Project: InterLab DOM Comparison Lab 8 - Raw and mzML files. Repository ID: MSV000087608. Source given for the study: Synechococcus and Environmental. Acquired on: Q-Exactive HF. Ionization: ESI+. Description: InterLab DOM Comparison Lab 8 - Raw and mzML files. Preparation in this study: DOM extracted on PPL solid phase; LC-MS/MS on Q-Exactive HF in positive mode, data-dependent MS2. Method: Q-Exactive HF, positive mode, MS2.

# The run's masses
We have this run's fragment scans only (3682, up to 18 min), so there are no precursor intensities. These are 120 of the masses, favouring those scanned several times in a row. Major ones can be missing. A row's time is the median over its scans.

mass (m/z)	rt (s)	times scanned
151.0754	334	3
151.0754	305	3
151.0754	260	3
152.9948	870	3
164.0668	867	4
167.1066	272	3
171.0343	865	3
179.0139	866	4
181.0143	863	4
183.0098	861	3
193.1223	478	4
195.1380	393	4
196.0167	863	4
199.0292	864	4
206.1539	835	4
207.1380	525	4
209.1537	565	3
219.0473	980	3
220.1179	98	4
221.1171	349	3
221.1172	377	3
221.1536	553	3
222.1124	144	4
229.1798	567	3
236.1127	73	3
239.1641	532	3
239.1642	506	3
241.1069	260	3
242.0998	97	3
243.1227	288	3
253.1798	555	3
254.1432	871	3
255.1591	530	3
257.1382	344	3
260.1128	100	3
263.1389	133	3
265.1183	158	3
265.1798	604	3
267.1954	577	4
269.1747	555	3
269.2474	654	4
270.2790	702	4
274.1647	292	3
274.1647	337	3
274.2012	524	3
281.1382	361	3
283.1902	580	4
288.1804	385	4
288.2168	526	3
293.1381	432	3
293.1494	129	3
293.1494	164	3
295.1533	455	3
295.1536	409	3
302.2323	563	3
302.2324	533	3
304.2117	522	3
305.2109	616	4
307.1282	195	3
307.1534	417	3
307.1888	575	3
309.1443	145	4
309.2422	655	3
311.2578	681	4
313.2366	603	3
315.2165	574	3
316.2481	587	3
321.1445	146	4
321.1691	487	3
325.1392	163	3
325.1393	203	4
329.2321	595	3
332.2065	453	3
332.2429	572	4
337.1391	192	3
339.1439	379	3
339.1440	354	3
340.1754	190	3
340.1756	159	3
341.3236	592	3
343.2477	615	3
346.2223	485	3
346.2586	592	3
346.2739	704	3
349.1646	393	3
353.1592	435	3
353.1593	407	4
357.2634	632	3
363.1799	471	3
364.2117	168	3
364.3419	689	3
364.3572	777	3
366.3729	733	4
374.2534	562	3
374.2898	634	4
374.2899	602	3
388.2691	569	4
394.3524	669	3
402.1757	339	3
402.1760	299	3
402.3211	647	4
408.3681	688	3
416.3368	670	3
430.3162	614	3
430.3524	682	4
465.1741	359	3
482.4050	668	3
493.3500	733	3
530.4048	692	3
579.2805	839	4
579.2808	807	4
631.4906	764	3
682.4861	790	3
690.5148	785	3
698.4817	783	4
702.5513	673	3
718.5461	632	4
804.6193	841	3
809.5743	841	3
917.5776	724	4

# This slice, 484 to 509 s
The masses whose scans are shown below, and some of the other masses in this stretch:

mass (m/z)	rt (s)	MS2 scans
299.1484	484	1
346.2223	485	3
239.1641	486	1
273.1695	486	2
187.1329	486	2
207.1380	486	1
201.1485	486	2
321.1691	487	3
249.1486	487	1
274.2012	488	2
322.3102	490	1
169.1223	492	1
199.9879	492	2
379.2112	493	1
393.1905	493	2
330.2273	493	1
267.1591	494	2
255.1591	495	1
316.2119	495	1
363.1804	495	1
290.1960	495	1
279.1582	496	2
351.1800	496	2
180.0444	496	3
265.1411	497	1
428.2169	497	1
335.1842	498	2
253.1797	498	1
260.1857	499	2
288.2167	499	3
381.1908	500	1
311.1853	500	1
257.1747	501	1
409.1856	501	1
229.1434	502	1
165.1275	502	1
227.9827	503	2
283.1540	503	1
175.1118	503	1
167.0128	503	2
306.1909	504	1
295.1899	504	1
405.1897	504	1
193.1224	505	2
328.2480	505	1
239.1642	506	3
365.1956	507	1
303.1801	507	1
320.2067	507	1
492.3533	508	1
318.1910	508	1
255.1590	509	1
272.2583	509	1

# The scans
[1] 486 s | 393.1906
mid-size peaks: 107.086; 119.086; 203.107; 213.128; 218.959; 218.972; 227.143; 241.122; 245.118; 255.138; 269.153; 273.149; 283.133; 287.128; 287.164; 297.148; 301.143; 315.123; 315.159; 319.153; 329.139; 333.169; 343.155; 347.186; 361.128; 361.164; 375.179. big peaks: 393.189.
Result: C21H29O7+; most likely C21H28O7 as [M+H]+. No structure assigned.
Fragment ions: 393.189 = precursor; 361.164 = C20H25O6+ (CH4O lost); 347.186 = C20H27O5+ (CH2O2 lost); 343.155 = C20H23O5+; 329.139 = C19H21O5+; 315.159 = C19H23O4+ (C2H6O3 lost); 315.123 = C18H19O5+; 297.148 = C19H21O3+; 287.164 = C18H23O3+ (C3H6O4 lost); 287.128 = C17H19O4+ (C4H10O3 lost); 283.133 = C18H19O3+; 273.149 = C17H21O3+ (C4H8O4 lost); 269.153 = C18H21O2+ (C3H8O5 lost); 255.138 = C17H19O2+ (C4H10O5 lost); 245.118 = C15H17O3+ (C6H12O4 lost); 241.122 = C16H17O2+ (C5H12O5 lost); 227.143 = C16H19O+ (C5H10O6 lost); 213.128 = C15H17O+ (C6H12O6 lost); 203.107 = C13H15O2+ (C8H14O5 lost); 119.086 = C9H11+; 107.086 = C8H11+

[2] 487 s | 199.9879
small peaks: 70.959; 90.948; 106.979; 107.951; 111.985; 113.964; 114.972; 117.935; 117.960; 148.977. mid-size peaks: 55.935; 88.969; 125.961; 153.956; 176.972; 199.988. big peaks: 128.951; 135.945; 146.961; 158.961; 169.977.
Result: Likely inorganic or metal-containing ion.

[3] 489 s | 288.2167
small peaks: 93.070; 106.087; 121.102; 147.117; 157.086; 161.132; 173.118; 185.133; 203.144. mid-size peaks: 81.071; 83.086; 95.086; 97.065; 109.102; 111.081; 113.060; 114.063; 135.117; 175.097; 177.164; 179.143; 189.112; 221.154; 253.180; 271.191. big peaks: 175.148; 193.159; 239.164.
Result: Ion formula C15H30NO4+; adduct and structure open.
Fragment ions: 271.191 = C15H27O4+ (NH3 lost); 253.180 = C15H25O3+ (H2O + NH3 lost); 239.164 = C14H23O3+; 221.154 = C14H21O2+; 203.144 = C14H19O+; 193.159 = C13H21O+; 189.112 = C9H17O4+ (C6H13N lost); 185.133 = C14H17+; 179.143 = C12H19O+; 177.164 = C13H21+; 175.148 = C13H19+; 175.097 = C8H15O4+ (C7H15N lost); 173.118 = C9H17O3+ (C6H13NO lost); 161.132 = C12H17+; 157.086 = C8H13O3+ (C7H17NO lost); 147.117 = C11H15+; 135.117 = C10H15+; 121.102 = C9H13+; 113.060 = C6H9O2+ (C9H21NO2 lost); 111.081 = C7H11O+ (C8H19NO3 lost); 109.102 = C8H13+ (C7H17NO4 lost); 97.065 = C6H9O+ (C9H21NO3 lost); 95.086 = C7H11+ (C8H19NO4 lost); 93.070 = C7H9+; 83.086 = C6H11+; 81.071 = C6H9+

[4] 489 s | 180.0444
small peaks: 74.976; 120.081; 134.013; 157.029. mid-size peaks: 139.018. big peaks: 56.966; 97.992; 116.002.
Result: Likely calcium adduct ion: CaC6H10N3O+.

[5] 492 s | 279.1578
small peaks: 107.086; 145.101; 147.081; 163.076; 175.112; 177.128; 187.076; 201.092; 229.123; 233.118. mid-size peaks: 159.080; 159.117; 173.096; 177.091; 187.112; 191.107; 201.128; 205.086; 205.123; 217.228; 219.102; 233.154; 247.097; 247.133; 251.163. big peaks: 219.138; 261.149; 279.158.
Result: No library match. No confident formula. Mass differences fit H2O to 261.149, CH4O to 247.133, CH2O2 to 233.154, C2H4O2 to 219.138. By mass alone: 159.117 C12H15+, 159.080 C11H11O+, 145.101 C11H13+, 107.086 C8H11+.

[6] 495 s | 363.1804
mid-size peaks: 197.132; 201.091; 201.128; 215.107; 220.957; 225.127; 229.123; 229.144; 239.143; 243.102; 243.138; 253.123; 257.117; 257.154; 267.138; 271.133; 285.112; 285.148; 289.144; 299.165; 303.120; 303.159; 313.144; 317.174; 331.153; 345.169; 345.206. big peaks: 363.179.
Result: C20H27O6+; most likely C20H26O6 as [M+H]+. No structure assigned.
Fragment ions: 363.179 = precursor; 345.169 = C20H25O5+ (H2O lost); 313.144 = C19H21O4+; 299.165 = C19H23O3+ (CH2O2 + H2O lost); 289.144 = C17H21O4+ (C3H6O2 lost); 285.148 = C18H21O3+ (C2H6O3 lost); 285.112 = C17H17O4+; 271.133 = C17H19O3+ (C3H8O3 lost); 267.138 = C18H19O2+; 257.154 = C17H21O2+ (C3H6O4 lost); 257.117 = C16H17O3+ (C4H10O3 lost); 253.123 = C17H17O2+; 243.138 = C16H19O2+ (C4H8O4 lost); 243.102 = C15H15O3+ (C5H12O3 lost); 239.143 = C17H19O+ (C3H8O5 lost); 229.144 = C12H21O4+ (C8H6O2 lost); 229.123 = C15H17O2+ (C5H10O4 lost); 225.127 = C16H17O+ (C4H10O5 lost); 215.107 = C14H15O2+ (C6H12O4 lost); 201.128 = C14H17O+ (C6H10O5 lost); 201.091 = C13H13O2+ (C7H14O4 lost); 197.132 = C15H17+ (C5H10O6 lost)

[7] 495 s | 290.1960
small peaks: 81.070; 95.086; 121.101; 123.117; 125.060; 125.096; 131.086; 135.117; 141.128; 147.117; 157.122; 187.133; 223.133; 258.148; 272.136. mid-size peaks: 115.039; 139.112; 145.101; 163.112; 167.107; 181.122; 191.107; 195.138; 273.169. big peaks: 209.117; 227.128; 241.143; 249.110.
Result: C14H28NO5+; most likely C14H24O5 as [M+NH4]+. No structure assigned.
Fragment ions: 273.169 = C14H25O5+ (NH3 lost); 241.143 = C13H21O4+; 227.128 = C12H19O4+; 223.133 = C13H19O3+; 209.117 = C12H17O3+; 195.138 = C12H19O2+; 191.107 = C12H15O2+; 187.133 = C10H19O3+ (C4H9NO2 lost); 181.122 = C11H17O2+; 163.112 = C11H15O+; 157.122 = C9H17O2+ (C5H11NO3 lost); 147.117 = C11H15+; 145.101 = C11H13+; 141.128 = C9H17O+ (C5H11NO4 lost); 139.112 = C9H15O+ (C5H13NO4 lost); 135.117 = C10H15+; 131.086 = C10H11+; 125.096 = C8H13O+ (C6H15NO4 lost); 125.060 = C7H9O2+; 123.117 = C9H15+ (C5H13NO5 lost); 121.101 = C9H13+; 115.039 = C5H7O3+ (C9H21NO2 lost); 95.086 = C7H11+ (C7H17NO5 lost); 81.070 = C6H9+

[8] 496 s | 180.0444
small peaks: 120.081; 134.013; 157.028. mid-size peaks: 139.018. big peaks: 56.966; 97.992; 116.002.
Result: Likely calcium adduct ion: CaC6H10N3O+.

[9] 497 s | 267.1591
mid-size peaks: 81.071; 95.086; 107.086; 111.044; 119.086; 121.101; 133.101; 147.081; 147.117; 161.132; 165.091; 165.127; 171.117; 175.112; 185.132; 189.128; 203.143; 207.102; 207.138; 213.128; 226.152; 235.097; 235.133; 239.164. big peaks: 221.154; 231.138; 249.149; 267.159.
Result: Ion formula C15H23O4+; adduct and structure open.
Fragment ions: 267.159 = precursor; 249.149 = C15H21O3+ (H2O lost); 239.164 = C14H23O3+ (CO lost); 235.133 = C14H19O3+ (CH4O lost); 231.138 = C15H19O2+ (2 H2O lost); 221.154 = C14H21O2+ (CH2O2 lost); 213.128 = C15H17O+ (3 H2O lost); 207.138 = C13H19O2+ (C2H4O2 lost); 207.102 = C12H15O3+ (C3H8O lost); 203.143 = C14H19O+ (CH2O2 + H2O lost); 189.128 = C13H17O+ (C2H6O3 lost); 185.132 = C14H17+; 175.112 = C12H15O+ (C3H8O3 lost); 171.117 = C13H15+; 165.127 = C11H17O+ (C4H6O3 lost); 165.091 = C10H13O2+ (C5H10O2 lost); 161.132 = C12H17+ (C3H6O4 lost); 147.117 = C11H15+ (C4H8O4 lost); 147.081 = C10H11O+ (C5H12O3 lost); 133.101 = C10H13+ (C5H10O4 lost); 121.101 = C9H13+ (C6H10O4 lost); 119.086 = C9H11+ (C6H12O4 lost); 111.044 = C6H7O2+ (C9H16O2 lost); 107.086 = C8H11+ (C7H12O4 lost); 95.086 = C7H11+ (C8H12O4 lost); 81.071 = C6H9+ (C9H14O4 lost)

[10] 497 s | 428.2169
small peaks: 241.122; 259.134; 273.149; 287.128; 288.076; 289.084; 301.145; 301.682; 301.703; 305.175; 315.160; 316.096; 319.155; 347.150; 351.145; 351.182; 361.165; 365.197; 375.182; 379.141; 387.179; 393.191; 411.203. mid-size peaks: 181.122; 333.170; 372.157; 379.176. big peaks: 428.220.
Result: Likely metal adduct ion.

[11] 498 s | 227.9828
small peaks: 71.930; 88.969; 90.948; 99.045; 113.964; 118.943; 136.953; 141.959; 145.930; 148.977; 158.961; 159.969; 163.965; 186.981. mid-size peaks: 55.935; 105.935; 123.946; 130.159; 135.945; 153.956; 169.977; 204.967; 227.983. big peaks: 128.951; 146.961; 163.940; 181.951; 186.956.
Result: Likely inorganic or metal-containing ion.

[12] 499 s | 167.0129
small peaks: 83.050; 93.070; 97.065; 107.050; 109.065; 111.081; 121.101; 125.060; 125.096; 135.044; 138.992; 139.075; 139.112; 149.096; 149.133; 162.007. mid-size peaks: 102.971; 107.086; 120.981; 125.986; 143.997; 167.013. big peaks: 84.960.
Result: Likely inorganic or metal-containing ion.

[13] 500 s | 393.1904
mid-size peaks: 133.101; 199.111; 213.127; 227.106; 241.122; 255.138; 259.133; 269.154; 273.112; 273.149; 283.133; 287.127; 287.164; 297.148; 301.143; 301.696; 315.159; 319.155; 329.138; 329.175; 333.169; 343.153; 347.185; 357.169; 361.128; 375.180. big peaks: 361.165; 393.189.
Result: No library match. No confident formula. Mass differences fit H2O to 375.180, CH4O to 361.165, CH2O2 to 347.185, C2H4O2 to 333.169. By mass alone: 133.101 C10H13+.

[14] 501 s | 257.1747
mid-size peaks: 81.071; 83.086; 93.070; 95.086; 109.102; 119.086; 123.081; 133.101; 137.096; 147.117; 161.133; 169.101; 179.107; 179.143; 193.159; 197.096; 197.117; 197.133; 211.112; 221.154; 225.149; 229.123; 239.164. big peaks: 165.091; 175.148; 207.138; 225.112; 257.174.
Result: C14H25O4+; most likely C14H24O4 as [M+H]+. No structure assigned.
Fragment ions: 257.174 = precursor; 239.164 = C14H23O3+ (H2O lost); 225.149 = C13H21O3+ (CH4O lost); 221.154 = C14H21O2+ (2 H2O lost); 207.138 = C13H19O2+; 197.117 = C11H17O3+ (C3H8O lost); 193.159 = C13H21O+ (CH2O2 + H2O lost); 179.143 = C12H19O+ (C2H6O3 lost); 179.107 = C11H15O2+; 175.148 = C13H19+; 169.101 = C13H13+; 161.133 = C12H17+; 147.117 = C11H15+; 137.096 = C9H13O+ (C5H12O3 lost); 133.101 = C10H13+; 123.081 = C8H11O+ (C6H14O3 lost); 119.086 = C9H11+; 109.102 = C8H13+ (C6H12O4 lost); 95.086 = C7H11+ (C7H14O4 lost); 93.070 = C7H9+ (C7H16O4 lost); 83.086 = C6H11+ (C8H14O4 lost); 81.071 = C6H9+ (C8H16O4 lost)

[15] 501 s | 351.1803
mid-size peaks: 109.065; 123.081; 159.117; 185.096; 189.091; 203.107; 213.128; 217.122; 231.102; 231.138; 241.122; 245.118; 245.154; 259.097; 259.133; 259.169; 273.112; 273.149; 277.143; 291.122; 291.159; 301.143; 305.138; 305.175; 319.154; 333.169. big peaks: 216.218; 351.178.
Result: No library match. No confident formula. Mass differences fit CH4O to 319.154, CH2O2 to 305.175, C2H4O2 to 291.159. By mass alone: 159.117 C12H15+, 123.081 C8H11O+, 109.065 C7H9O+.

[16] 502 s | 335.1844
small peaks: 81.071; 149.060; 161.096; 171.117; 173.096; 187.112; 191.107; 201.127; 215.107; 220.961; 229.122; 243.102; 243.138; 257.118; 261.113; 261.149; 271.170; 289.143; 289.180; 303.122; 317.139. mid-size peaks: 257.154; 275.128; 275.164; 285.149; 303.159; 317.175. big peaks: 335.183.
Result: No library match. No confident formula. Mass differences fit H2O to 317.175, CH4O to 303.159, C2H4O2 to 275.164, CH2O2 + H2O to 271.170. By mass alone: 171.117 C13H15+, 81.071 C6H9+.

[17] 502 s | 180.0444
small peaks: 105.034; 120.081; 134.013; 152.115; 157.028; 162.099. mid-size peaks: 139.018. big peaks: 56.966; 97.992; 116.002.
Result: Likely calcium adduct ion: CaC6H10N3O+.

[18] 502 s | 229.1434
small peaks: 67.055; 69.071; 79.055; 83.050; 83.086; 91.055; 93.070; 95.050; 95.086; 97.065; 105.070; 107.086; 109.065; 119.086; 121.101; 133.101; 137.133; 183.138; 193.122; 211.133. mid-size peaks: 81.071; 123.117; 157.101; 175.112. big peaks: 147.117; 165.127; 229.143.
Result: Level 3: C12H20O4 | [M+H]+ | FA 12:2;O2 or isomer. Belongs to fatty acid.
Fragment ions: 229.143 = precursor; 193.122 = C12H17O2+ (2 H2O lost); 183.138 = C11H19O2+ (CH2O2 lost); 175.112 = C12H15O+ (3 H2O lost); 165.127 = C11H17O+ (CH2O2 + H2O lost); 157.101 = C12H13+; 147.117 = C11H15+; 137.133 = C10H17+ (C2H4O4 lost); 133.101 = C10H13+; 123.117 = C9H15+ (C3H6O4 lost); 121.101 = C9H13+ (C3H8O4 lost); 119.086 = C9H11+; 109.065 = C7H9O+ (C5H12O3 lost); 107.086 = C8H11+ (C4H10O4 lost); 105.070 = C8H9+; 97.065 = C6H9O+ (C6H12O3 lost); 95.086 = C7H11+ (C5H10O4 lost); 95.050 = C6H7O+ (C6H14O3 lost); 93.070 = C7H9+ (C5H12O4 lost); 91.055 = C7H7+; 83.086 = C6H11+ (C6H10O4 lost); 83.050 = C5H7O+ (C7H14O3 lost); 81.071 = C6H9+ (C6H12O4 lost); 79.055 = C6H7+ (C6H14O4 lost); 69.071 = C5H9+ (C7H12O4 lost); 67.055 = C5H7+ (C7H14O4 lost)

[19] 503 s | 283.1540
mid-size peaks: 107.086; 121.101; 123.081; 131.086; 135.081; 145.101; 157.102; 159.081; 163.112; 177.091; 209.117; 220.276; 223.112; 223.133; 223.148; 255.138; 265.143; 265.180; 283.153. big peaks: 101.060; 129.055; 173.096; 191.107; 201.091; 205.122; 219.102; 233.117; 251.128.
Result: C15H23O5+; most likely C15H22O5 as [M+H]+. No structure assigned.
Fragment ions: 283.153 = precursor; 265.143 = C15H21O4+ (H2O lost); 251.128 = C14H19O4+ (CH4O lost); 233.117 = C14H17O3+; 223.133 = C13H19O3+ (C2H4O2 lost); 219.102 = C13H15O3+; 209.117 = C12H17O3+ (C3H6O2 lost); 205.122 = C13H17O2+ (C2H6O3 lost); 201.091 = C13H13O2+; 191.107 = C12H15O2+ (C3H8O3 lost); 177.091 = C11H13O2+ (C4H10O3 lost); 173.096 = C12H13O+; 163.112 = C11H15O+ (C4H8O4 lost); 157.102 = C12H13+; 145.101 = C11H13+ (C4H10O5 lost); 135.081 = C9H11O+ (C6H12O4 lost); 131.086 = C10H11+ (C5H12O5 lost); 129.055 = C6H9O3+ (C9H14O2 lost); 123.081 = C8H11O+ (C7H12O4 lost); 121.101 = C9H13+ (C6H10O5 lost); 107.086 = C8H11+ (C7H12O5 lost); 101.060 = C5H9O2+ (C10H14O3 lost)

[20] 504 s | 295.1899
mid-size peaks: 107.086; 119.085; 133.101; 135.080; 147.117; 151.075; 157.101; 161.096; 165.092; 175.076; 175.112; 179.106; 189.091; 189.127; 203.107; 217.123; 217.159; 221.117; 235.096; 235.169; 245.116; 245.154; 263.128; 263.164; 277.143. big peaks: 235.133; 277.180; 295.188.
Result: Ion formula C17H27O4+; adduct and structure open.
Fragment ions: 295.188 = precursor; 277.180 = C17H25O3+ (H2O lost); 263.164 = C16H23O3+ (CH4O lost); 245.154 = C16H21O2+; 235.169 = C15H23O2+ (C2H4O2 lost); 235.133 = C14H19O3+ (C3H8O lost); 217.159 = C15H21O+ (C2H6O3 lost); 217.123 = C14H17O2+; 189.127 = C13H17O+ (C4H10O3 lost); 179.106 = C11H15O2+ (C6H12O2 lost); 175.112 = C12H15O+ (C5H12O3 lost); 165.092 = C10H13O2+ (C7H14O2 lost); 161.096 = C11H13O+ (C6H14O3 lost); 157.101 = C12H13+; 151.075 = C9H11O2+ (C8H16O2 lost); 147.117 = C11H15+ (C6H12O4 lost); 135.080 = C9H11O+ (C8H16O3 lost); 133.101 = C10H13+ (C7H14O4 lost); 119.085 = C9H11+ (C8H16O4 lost); 107.086 = C8H11+ (C9H16O4 lost)

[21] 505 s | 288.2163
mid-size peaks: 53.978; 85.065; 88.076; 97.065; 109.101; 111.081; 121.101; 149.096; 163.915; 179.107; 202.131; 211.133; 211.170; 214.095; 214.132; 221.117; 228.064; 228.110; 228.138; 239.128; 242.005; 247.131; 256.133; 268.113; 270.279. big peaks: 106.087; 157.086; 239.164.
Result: Ion formula probably C15H30NO4+.
Fragment ions: 239.164 = C14H23O3+; 211.170 = C13H23O2+ (C2H7NO2 lost); 211.133 = C12H19O3+; 157.086 = C8H13O3+ (C7H17NO lost); 149.096 = C10H13O+; 121.101 = C9H13+; 111.081 = C7H11O+ (C8H19NO3 lost); 109.101 = C8H13+ (C7H17NO4 lost); 106.087 = C4H12NO2+ (C11H18O2 lost); 97.065 = C6H9O+ (C9H21NO3 lost); 88.076 = C4H10NO+; 85.065 = C5H9O+

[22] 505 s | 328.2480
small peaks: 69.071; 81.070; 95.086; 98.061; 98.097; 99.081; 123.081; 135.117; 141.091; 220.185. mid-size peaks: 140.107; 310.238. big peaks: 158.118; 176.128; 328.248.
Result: C18H33NO4, [M+H]+: CC(C)CC1NC(=O)CCCCCCCC(C)OC(=O)CC1O or an isomer (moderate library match).
Fragment ions: 328.248 = precursor; 310.238 = C18H32NO3+ (H2O lost); 176.128 = C8H18NO3+ (C10H16O lost); 158.118 = C8H16NO2+ (C10H18O2 lost); 140.107 = C8H14NO+ (C10H20O3 lost); 135.117 = C10H15+ (C8H19NO4 lost); 123.081 = C8H11O+

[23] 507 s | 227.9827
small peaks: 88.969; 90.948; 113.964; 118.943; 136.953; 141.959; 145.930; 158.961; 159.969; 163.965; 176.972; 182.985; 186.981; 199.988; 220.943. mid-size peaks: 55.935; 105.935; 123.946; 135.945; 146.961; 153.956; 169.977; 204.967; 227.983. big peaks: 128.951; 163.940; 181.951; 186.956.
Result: Likely inorganic or metal-containing ion.

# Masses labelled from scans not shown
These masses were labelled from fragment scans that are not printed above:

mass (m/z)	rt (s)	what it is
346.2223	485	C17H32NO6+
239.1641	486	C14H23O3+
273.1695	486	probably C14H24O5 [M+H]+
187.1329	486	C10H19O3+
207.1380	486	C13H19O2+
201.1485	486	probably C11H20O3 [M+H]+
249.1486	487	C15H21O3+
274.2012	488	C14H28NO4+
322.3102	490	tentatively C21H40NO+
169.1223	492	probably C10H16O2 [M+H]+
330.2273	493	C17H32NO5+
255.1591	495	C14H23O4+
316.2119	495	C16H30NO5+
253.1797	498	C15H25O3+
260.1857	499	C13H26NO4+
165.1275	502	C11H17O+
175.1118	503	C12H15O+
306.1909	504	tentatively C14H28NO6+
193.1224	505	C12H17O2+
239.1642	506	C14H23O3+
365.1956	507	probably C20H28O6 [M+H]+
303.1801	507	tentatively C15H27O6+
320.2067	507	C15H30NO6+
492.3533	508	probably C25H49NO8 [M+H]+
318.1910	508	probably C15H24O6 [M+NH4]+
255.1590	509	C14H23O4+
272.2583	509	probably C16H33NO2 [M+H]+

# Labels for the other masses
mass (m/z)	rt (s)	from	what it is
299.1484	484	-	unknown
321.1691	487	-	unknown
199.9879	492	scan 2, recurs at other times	probably an inorganic or metal-containing ion (perhaps background, or a peak's tail)
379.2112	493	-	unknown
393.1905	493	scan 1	probably C21H28O7 [M+H]+
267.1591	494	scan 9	C15H23O4+
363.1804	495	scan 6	probably C20H26O6 [M+H]+
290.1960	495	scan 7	probably C14H24O5 [M+NH4]+
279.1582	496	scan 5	unknown
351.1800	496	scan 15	unknown
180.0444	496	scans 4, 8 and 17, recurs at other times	probably a calcium adduct ion (perhaps background, or a peak's tail)
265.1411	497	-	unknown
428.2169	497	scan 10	probably a metal adduct ion
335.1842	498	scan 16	unknown
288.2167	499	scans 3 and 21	C15H30NO4+
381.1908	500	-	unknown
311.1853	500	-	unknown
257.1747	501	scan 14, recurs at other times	probably C14H24O4 [M+H]+ (perhaps background, or a peak's tail)
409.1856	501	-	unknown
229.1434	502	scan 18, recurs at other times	tentatively FA 12:2;O2 or an isomer, C12H20O4 [M+H]+ (perhaps background, or a peak's tail)
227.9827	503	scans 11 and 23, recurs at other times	probably an inorganic or metal-containing ion (perhaps background, or a peak's tail)
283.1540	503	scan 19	probably C15H22O5 [M+H]+
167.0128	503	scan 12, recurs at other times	probably an inorganic or metal-containing ion (perhaps background, or a peak's tail)
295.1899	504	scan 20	C17H27O4+
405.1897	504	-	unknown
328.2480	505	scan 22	tentatively CC(C)CC1NC(=O)CCCCCCCC(C)OC(=O)CC1O or an isomer, C18H33NO4 [M+H]+